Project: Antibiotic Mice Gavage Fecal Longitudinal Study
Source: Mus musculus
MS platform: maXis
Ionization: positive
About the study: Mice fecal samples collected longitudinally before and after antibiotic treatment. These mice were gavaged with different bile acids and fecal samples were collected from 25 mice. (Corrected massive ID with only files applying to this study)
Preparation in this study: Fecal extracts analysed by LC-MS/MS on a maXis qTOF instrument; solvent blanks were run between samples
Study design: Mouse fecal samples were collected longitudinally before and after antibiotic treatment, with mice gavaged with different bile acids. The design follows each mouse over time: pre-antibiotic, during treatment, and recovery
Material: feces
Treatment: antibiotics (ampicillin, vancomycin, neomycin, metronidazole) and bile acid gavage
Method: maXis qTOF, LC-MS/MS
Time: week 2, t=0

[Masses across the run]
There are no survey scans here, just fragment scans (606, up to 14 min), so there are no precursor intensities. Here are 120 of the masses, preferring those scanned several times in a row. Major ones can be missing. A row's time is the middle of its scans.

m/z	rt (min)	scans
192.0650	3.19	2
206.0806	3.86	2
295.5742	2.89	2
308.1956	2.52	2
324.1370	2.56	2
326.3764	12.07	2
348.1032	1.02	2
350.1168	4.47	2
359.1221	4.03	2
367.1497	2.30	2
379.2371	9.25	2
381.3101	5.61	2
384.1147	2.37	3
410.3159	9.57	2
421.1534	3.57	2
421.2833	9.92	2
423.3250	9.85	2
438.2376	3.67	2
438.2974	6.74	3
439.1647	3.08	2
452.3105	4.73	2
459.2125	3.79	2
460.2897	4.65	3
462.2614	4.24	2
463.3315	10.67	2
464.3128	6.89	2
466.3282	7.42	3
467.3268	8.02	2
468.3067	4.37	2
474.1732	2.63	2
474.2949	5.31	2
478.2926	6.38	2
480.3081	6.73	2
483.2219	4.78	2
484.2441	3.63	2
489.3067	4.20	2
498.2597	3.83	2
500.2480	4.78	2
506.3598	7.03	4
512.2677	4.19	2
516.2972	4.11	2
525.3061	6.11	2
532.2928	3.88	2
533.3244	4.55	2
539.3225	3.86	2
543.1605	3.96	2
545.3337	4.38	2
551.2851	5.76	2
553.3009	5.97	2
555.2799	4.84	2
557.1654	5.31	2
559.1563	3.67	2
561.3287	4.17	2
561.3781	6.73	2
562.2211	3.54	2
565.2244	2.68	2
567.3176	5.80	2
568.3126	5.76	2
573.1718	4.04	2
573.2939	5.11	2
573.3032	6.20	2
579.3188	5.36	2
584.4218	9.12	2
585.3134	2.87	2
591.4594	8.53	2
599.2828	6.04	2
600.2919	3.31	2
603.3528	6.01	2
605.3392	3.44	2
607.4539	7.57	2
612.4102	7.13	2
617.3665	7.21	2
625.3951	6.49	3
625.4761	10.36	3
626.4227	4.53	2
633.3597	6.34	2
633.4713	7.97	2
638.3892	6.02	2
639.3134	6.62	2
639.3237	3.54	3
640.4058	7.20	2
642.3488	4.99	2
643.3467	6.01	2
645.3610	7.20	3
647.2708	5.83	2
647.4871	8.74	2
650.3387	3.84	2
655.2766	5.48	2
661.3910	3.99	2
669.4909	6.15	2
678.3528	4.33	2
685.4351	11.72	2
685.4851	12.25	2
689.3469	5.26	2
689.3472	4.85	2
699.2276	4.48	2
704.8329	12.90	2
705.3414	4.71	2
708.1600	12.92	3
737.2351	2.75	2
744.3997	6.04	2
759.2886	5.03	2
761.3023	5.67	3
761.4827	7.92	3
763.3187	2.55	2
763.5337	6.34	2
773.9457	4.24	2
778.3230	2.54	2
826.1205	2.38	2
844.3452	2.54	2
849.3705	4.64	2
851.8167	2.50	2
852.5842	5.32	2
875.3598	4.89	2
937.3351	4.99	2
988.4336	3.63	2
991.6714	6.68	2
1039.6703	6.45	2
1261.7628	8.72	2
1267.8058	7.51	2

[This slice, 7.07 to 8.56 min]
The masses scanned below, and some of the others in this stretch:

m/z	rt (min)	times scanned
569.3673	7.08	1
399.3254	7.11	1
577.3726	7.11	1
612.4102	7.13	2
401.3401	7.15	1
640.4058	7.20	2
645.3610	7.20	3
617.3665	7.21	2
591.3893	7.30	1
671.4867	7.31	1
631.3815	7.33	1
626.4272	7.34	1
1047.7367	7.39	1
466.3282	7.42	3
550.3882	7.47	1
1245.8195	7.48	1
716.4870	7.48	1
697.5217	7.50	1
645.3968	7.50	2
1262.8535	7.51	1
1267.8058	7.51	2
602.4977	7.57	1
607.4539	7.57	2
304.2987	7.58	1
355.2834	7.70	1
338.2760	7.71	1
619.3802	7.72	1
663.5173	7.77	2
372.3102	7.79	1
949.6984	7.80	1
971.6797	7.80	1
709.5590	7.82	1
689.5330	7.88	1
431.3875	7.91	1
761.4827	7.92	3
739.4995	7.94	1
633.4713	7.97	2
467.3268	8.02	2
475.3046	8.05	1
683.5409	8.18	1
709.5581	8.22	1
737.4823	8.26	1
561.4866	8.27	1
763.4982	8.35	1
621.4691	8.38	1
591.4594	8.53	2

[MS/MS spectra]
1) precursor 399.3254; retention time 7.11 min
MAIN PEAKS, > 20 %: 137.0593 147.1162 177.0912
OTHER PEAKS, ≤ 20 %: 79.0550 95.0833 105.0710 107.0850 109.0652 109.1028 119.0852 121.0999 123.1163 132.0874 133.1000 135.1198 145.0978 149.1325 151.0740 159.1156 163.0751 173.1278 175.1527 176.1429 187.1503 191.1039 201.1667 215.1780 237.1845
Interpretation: The ion is C27H43O2+. (p = 0.98).
Fragment ions: 79.0550 C6H7+ | 107.0850 C8H11+ | 109.0652 C7H9O+ | 119.0852 C9H11+ | 123.1163 C9H15+ | 137.0593 C8H9O2+ | 147.1162 C11H15+ | 149.1325 C11H17+ | 163.0751 C10H11O2+ | 177.0912 C11H13O2+ | 237.1845 C15H25O2+
Candidates, with the chance of each: Calcitriol, C=C1C(=CC=C2CCCC3(C)C2CCC3C(C)CCCC(C)(C)O)CC(O)CC1O as [M+H-H2O]+ 0.09 | CC(C)C(=O)CCC(C)C1CCC2C3CCC4CC(=O)C=CC4(C)C3CCC12C as [M+H]+ 0.05 | CC(C)CCCC(C)C1CCC2C3CCC45OC4C(=O)C=CC5(C)C3CCC12C as [M+H]+ 0.04 | not listed 0.82

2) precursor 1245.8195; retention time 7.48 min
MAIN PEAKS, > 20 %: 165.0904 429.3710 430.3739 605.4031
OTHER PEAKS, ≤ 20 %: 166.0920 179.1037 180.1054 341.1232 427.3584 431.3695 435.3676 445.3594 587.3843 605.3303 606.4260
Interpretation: Best ion formula, uncertain: C70H117O18+. Another ion of the same compound would help confirm this. (p = 0.74).
Fragment ions: 165.0904 C10H13O2+ | 341.1232 C16H21O8+ | 429.3710 C29H49O2+

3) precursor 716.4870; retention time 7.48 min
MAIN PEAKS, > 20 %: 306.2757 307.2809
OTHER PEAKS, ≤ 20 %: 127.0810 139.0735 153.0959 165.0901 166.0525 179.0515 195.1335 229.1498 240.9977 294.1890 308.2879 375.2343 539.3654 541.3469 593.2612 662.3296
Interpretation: Best ion formula, uncertain: C38H71NO9P+. This scan alone may not settle the call. Some main peaks are unassigned, so the spectrum may be mixed.

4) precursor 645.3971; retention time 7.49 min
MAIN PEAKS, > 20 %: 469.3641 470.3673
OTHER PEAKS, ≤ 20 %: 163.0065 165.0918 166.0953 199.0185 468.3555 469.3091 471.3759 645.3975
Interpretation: Best ion formula, uncertain: C35H58NaO9+. This scan alone may not settle the call. (p = 0.78).
Fragment ions: 469.3641 C29H50NaO3+ | 645.3975 C35H58NaO9+ precursor

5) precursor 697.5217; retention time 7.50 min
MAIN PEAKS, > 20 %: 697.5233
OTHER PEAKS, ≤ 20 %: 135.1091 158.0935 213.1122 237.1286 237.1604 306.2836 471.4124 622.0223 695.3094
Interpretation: Best ion formula, uncertain: C37H75N2NaO6P+. Another ion of the same compound would help confirm this.

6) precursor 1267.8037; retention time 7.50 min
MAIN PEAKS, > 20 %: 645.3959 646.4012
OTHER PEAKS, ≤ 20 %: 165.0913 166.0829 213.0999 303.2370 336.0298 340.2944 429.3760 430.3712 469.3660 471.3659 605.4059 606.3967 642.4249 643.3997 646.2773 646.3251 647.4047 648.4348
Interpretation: Best ion formula, uncertain: C70H116NaO18+. Some main peaks are unassigned, so the spectrum may be mixed.

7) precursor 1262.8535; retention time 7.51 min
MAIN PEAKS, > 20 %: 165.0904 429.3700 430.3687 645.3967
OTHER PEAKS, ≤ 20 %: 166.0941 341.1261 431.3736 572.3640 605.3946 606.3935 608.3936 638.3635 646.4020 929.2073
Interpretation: Best ion formula, uncertain: C70H120NO18+. Another ion of the same compound would help confirm this.

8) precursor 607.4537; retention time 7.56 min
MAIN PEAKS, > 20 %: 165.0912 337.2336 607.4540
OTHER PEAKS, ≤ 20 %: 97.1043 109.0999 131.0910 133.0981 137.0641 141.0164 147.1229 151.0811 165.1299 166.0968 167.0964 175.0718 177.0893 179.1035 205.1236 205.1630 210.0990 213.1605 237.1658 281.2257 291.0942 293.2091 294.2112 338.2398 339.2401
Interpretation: Best ion formula, uncertain: C34H64NaO7+.
Fragment ions: 141.0164 C4H6NaO4+ | 165.0912 C10H13O2+ | 293.2091 C16H30NaO3+ | 337.2336 C18H34NaO4+ | 607.4540 C34H64NaO7+ precursor

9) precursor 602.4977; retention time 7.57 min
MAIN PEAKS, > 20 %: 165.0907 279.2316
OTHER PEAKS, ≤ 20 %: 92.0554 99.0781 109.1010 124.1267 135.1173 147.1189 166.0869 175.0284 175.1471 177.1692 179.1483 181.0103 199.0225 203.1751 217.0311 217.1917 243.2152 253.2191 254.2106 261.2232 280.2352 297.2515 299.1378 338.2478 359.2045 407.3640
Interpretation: Best ion formula, uncertain: C34H68NO7+.
Fragment ions: 109.1010 C8H13+ | 135.1173 C10H15+ | 165.0907 C10H13O2+ | 166.0869 C9H12NO2+ | 175.1471 C13H19+ | 254.2106 C15H28NO2+ | 279.2316 C18H31O2+

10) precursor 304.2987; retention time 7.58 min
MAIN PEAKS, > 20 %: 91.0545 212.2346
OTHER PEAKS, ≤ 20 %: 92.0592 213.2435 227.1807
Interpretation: Likely Benzododecinium, CCCCCCCCCCCC[N+](C)(C)Cc1ccccc1 or a close isomer (C21H38N, [M]+). This scan alone may not settle the call. (p = 0.84).
Fragment ions: 91.0545 C7H7+

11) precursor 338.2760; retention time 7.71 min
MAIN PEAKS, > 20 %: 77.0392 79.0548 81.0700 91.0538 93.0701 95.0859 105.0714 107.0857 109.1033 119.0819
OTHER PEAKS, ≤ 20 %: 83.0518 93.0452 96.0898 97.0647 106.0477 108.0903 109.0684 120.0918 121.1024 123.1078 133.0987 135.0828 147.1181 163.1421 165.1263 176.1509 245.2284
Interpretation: Small ions: 119.0819 C4H11N2O2+, 107.0857 C8H11+, 97.0647 C6H9O+, 95.0859 C7H11+, 93.0701 C7H9+, 93.0452 C5H5N2+, 91.0538 C7H7+, 81.0700 C6H9+.

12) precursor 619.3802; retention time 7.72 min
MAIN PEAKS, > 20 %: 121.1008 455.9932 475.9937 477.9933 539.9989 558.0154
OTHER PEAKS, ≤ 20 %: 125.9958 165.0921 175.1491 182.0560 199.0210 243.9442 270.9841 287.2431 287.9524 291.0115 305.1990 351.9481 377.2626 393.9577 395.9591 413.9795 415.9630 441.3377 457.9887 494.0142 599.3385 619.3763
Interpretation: Best ion formula, uncertain: C35H55O9+. This scan alone may not settle the call. Some main peaks are unassigned, so the spectrum may be mixed.

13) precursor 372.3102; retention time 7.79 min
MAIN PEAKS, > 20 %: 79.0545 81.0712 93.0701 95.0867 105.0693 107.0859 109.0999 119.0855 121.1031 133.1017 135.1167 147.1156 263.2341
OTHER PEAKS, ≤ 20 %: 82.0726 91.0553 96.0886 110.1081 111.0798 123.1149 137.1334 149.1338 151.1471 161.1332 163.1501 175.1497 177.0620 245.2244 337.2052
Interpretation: The ion is C21H42NO4+.

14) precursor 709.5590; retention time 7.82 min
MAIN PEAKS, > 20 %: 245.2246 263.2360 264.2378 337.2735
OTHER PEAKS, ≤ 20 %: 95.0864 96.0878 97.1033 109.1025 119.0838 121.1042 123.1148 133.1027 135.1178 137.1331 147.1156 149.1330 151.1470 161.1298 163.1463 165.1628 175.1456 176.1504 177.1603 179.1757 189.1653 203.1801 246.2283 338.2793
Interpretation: Best ion formula, uncertain: C42H77O8+. Another ion of the same compound would help confirm this.

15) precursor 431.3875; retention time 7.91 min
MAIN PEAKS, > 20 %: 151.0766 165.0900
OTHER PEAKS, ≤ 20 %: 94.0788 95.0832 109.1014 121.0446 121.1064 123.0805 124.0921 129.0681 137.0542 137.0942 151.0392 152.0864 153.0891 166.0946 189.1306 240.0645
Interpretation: Likely alpha-Tocopherol, Cc1c(C)c2c(c(C)c1O)CCC(C)(CCCC(C)CCCC(C)CCCC(C)C)O2 or a close isomer (C29H50O2, [M+H]+). (p = 0.70). Likely class: Prenol lipids. This scan alone may not settle the call.
Fragment ions: 109.1014 C8H13+ | 123.0805 C8H11O+ | 165.0900 C10H13O2+
Candidates for C29H50O2 [M+H]+, with the chance of each: alpha-Tocopherol, Cc1c(C)c2c(c(C)c1O)CCC(C)(CCCC(C)CCCC(C)CCCC(C)C)O2 0.19 | not listed 0.81

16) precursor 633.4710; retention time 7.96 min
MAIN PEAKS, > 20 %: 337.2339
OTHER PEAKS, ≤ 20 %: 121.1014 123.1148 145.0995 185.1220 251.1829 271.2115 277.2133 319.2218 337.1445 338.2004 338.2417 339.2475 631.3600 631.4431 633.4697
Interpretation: Best ion formula, uncertain: C36H66NaO7+. (p = 0.76).
Fragment ions: 337.2339 C18H34NaO4+ | 633.4697 C36H66NaO7+ precursor

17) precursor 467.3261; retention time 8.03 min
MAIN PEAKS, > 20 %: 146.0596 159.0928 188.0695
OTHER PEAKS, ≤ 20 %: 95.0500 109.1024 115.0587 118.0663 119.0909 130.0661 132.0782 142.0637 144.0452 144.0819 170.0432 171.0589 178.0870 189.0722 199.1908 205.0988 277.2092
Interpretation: The ion is C29H43N2O3+. This scan alone may not settle the call. (p = 0.97).
Fragment ions: 146.0596 C9H8NO+ | 188.0695 C11H10NO2+

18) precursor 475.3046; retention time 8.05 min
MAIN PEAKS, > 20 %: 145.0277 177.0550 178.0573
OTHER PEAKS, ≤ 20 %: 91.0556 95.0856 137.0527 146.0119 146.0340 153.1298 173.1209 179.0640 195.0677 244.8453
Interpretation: Tentatively COc1cc(C=CC(=O)OCCCCCCCCC=CCCCCCCCC(=O)O)ccc1O or a related isomer (C28H42O6, [M+H]+). This scan alone may not settle the call. (p = 0.51).
Fragment ions: 95.0856 C7H11+ | 145.0277 C9H5O2+ | 177.0550 C10H9O3+
Candidates for C28H42O6 [M+H]+, with the chance of each: COc1cc(C=CC(=O)OCCCCCCCCC=CCCCCCCCC(=O)O)ccc1O 0.17 | COC(=O)C=CCCCCCCCCCCCCCCOC(=O)C=Cc1ccc(O)c(OC)c1 0.08 | CCCCCCC(CC=CCCCCCCCC(=O)O)OC(=O)C=Cc1ccc(O)c(OC)c1 0.05 | not listed 0.70

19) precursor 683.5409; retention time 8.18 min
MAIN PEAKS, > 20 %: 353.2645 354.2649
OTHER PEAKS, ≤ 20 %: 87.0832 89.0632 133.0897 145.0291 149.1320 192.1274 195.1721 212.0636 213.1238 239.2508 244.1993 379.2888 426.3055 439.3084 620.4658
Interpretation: The ion is C38H76NaO8+. This scan alone may not settle the call. (p = 0.91).
Fragment ions: 145.0291 C9H5O2+ | 149.1320 C11H17+ | 195.1721 C11H24NaO+ | 353.2645 C19H38NaO4+

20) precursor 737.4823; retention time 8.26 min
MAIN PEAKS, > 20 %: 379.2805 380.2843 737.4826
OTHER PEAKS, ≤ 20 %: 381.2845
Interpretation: C40H66N4NaO7+; most likely C40H66N4O7 as [M+Na]+. No structure assigned. Another ion of the same compound would help confirm this. (p = 0.82)

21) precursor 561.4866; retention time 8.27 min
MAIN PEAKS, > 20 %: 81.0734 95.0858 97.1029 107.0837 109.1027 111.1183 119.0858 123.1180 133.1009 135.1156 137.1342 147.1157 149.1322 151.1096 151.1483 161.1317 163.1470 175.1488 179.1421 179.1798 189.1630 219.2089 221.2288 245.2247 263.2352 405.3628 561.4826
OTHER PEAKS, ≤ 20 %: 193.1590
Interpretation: The ion is C36H65O4+. This scan alone may not settle the call.

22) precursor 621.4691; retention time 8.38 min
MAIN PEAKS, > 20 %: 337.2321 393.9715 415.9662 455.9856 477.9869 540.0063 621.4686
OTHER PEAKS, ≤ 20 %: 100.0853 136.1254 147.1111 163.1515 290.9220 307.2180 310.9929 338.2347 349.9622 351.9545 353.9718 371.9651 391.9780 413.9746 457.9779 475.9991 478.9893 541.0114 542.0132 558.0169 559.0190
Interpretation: Best ion formula, uncertain: C35H66NaO7+. This scan alone may not settle the call. Some main peaks are unassigned, so the spectrum may be mixed.

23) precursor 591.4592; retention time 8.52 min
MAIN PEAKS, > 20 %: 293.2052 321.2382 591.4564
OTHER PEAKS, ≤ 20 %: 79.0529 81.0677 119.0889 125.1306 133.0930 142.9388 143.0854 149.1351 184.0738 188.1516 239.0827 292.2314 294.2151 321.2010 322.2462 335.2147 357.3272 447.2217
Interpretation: Best ion formula, uncertain: C34H64NaO6+. This scan alone may not settle the call.

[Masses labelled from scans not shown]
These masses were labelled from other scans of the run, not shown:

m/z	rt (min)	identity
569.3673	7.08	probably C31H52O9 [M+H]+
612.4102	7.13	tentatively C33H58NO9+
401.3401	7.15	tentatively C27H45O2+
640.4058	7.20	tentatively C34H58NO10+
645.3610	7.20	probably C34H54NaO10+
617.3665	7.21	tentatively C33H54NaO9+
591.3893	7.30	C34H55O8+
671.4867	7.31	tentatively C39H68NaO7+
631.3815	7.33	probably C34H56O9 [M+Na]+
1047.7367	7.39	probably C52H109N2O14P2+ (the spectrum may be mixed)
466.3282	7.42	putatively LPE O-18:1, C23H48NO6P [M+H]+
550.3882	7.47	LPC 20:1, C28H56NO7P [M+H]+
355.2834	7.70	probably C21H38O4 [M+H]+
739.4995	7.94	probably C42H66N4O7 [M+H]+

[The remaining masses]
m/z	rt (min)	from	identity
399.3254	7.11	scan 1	C27H43O2+
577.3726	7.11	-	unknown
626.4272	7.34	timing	probably [M+NH4]+ of the molecule that gives 631.3815 (C34H56O9)
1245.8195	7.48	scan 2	tentatively C70H117O18+
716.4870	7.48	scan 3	tentatively C38H71NO9P+ (the spectrum may be mixed)
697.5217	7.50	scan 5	tentatively C37H75N2NaO6P+
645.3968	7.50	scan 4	tentatively C35H58NaO9+
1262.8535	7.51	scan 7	tentatively C70H120NO18+
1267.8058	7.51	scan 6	tentatively C70H116NaO18+ (the spectrum may be mixed)
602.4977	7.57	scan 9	tentatively C34H68NO7+
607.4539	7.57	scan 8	tentatively C34H64NaO7+
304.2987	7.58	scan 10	likely Benzododecinium or an isomer, C21H38N [M]+, usually a lab contaminant
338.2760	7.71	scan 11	unknown
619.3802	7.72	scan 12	tentatively C35H55O9+ (the spectrum may be mixed)
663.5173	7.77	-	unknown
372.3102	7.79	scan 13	probably C21H42NO4+
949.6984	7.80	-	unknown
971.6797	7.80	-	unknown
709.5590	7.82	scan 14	tentatively C42H77O8+
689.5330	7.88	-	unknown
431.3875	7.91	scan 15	likely alpha-Tocopherol or an isomer, C29H50O2 [M+H]+
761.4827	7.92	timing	probably [M+Na]+ of the molecule that gives 739.4995 (C42H66N4O7)
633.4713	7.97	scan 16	tentatively C36H66NaO7+
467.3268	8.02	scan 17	probably C29H43N2O3+
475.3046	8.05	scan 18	tentatively COc1cc(C=CC(=O)OCCCCCCCCC=CCCCCCCCC(=O)O)ccc1O or an isomer, C28H42O6 [M+H]+
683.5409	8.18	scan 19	probably C38H76NaO8+
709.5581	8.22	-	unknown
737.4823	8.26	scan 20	probably C40H66N4O7 [M+Na]+
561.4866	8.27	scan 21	probably C36H65O4+
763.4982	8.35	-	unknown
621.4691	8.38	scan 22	tentatively C35H66NaO7+ (the spectrum may be mixed)
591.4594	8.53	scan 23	tentatively C34H64NaO6+

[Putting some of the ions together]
- At 7.33 min, 2 masses probably come from one molecule, C34H56O9: 631.3815 [M+Na]+ and 626.4272 [M+NH4]+.
- At 7.94 min, 2 masses probably come from one molecule, C42H66N4O7: 739.4995 [M+H]+ and 761.4827 [M+Na]+.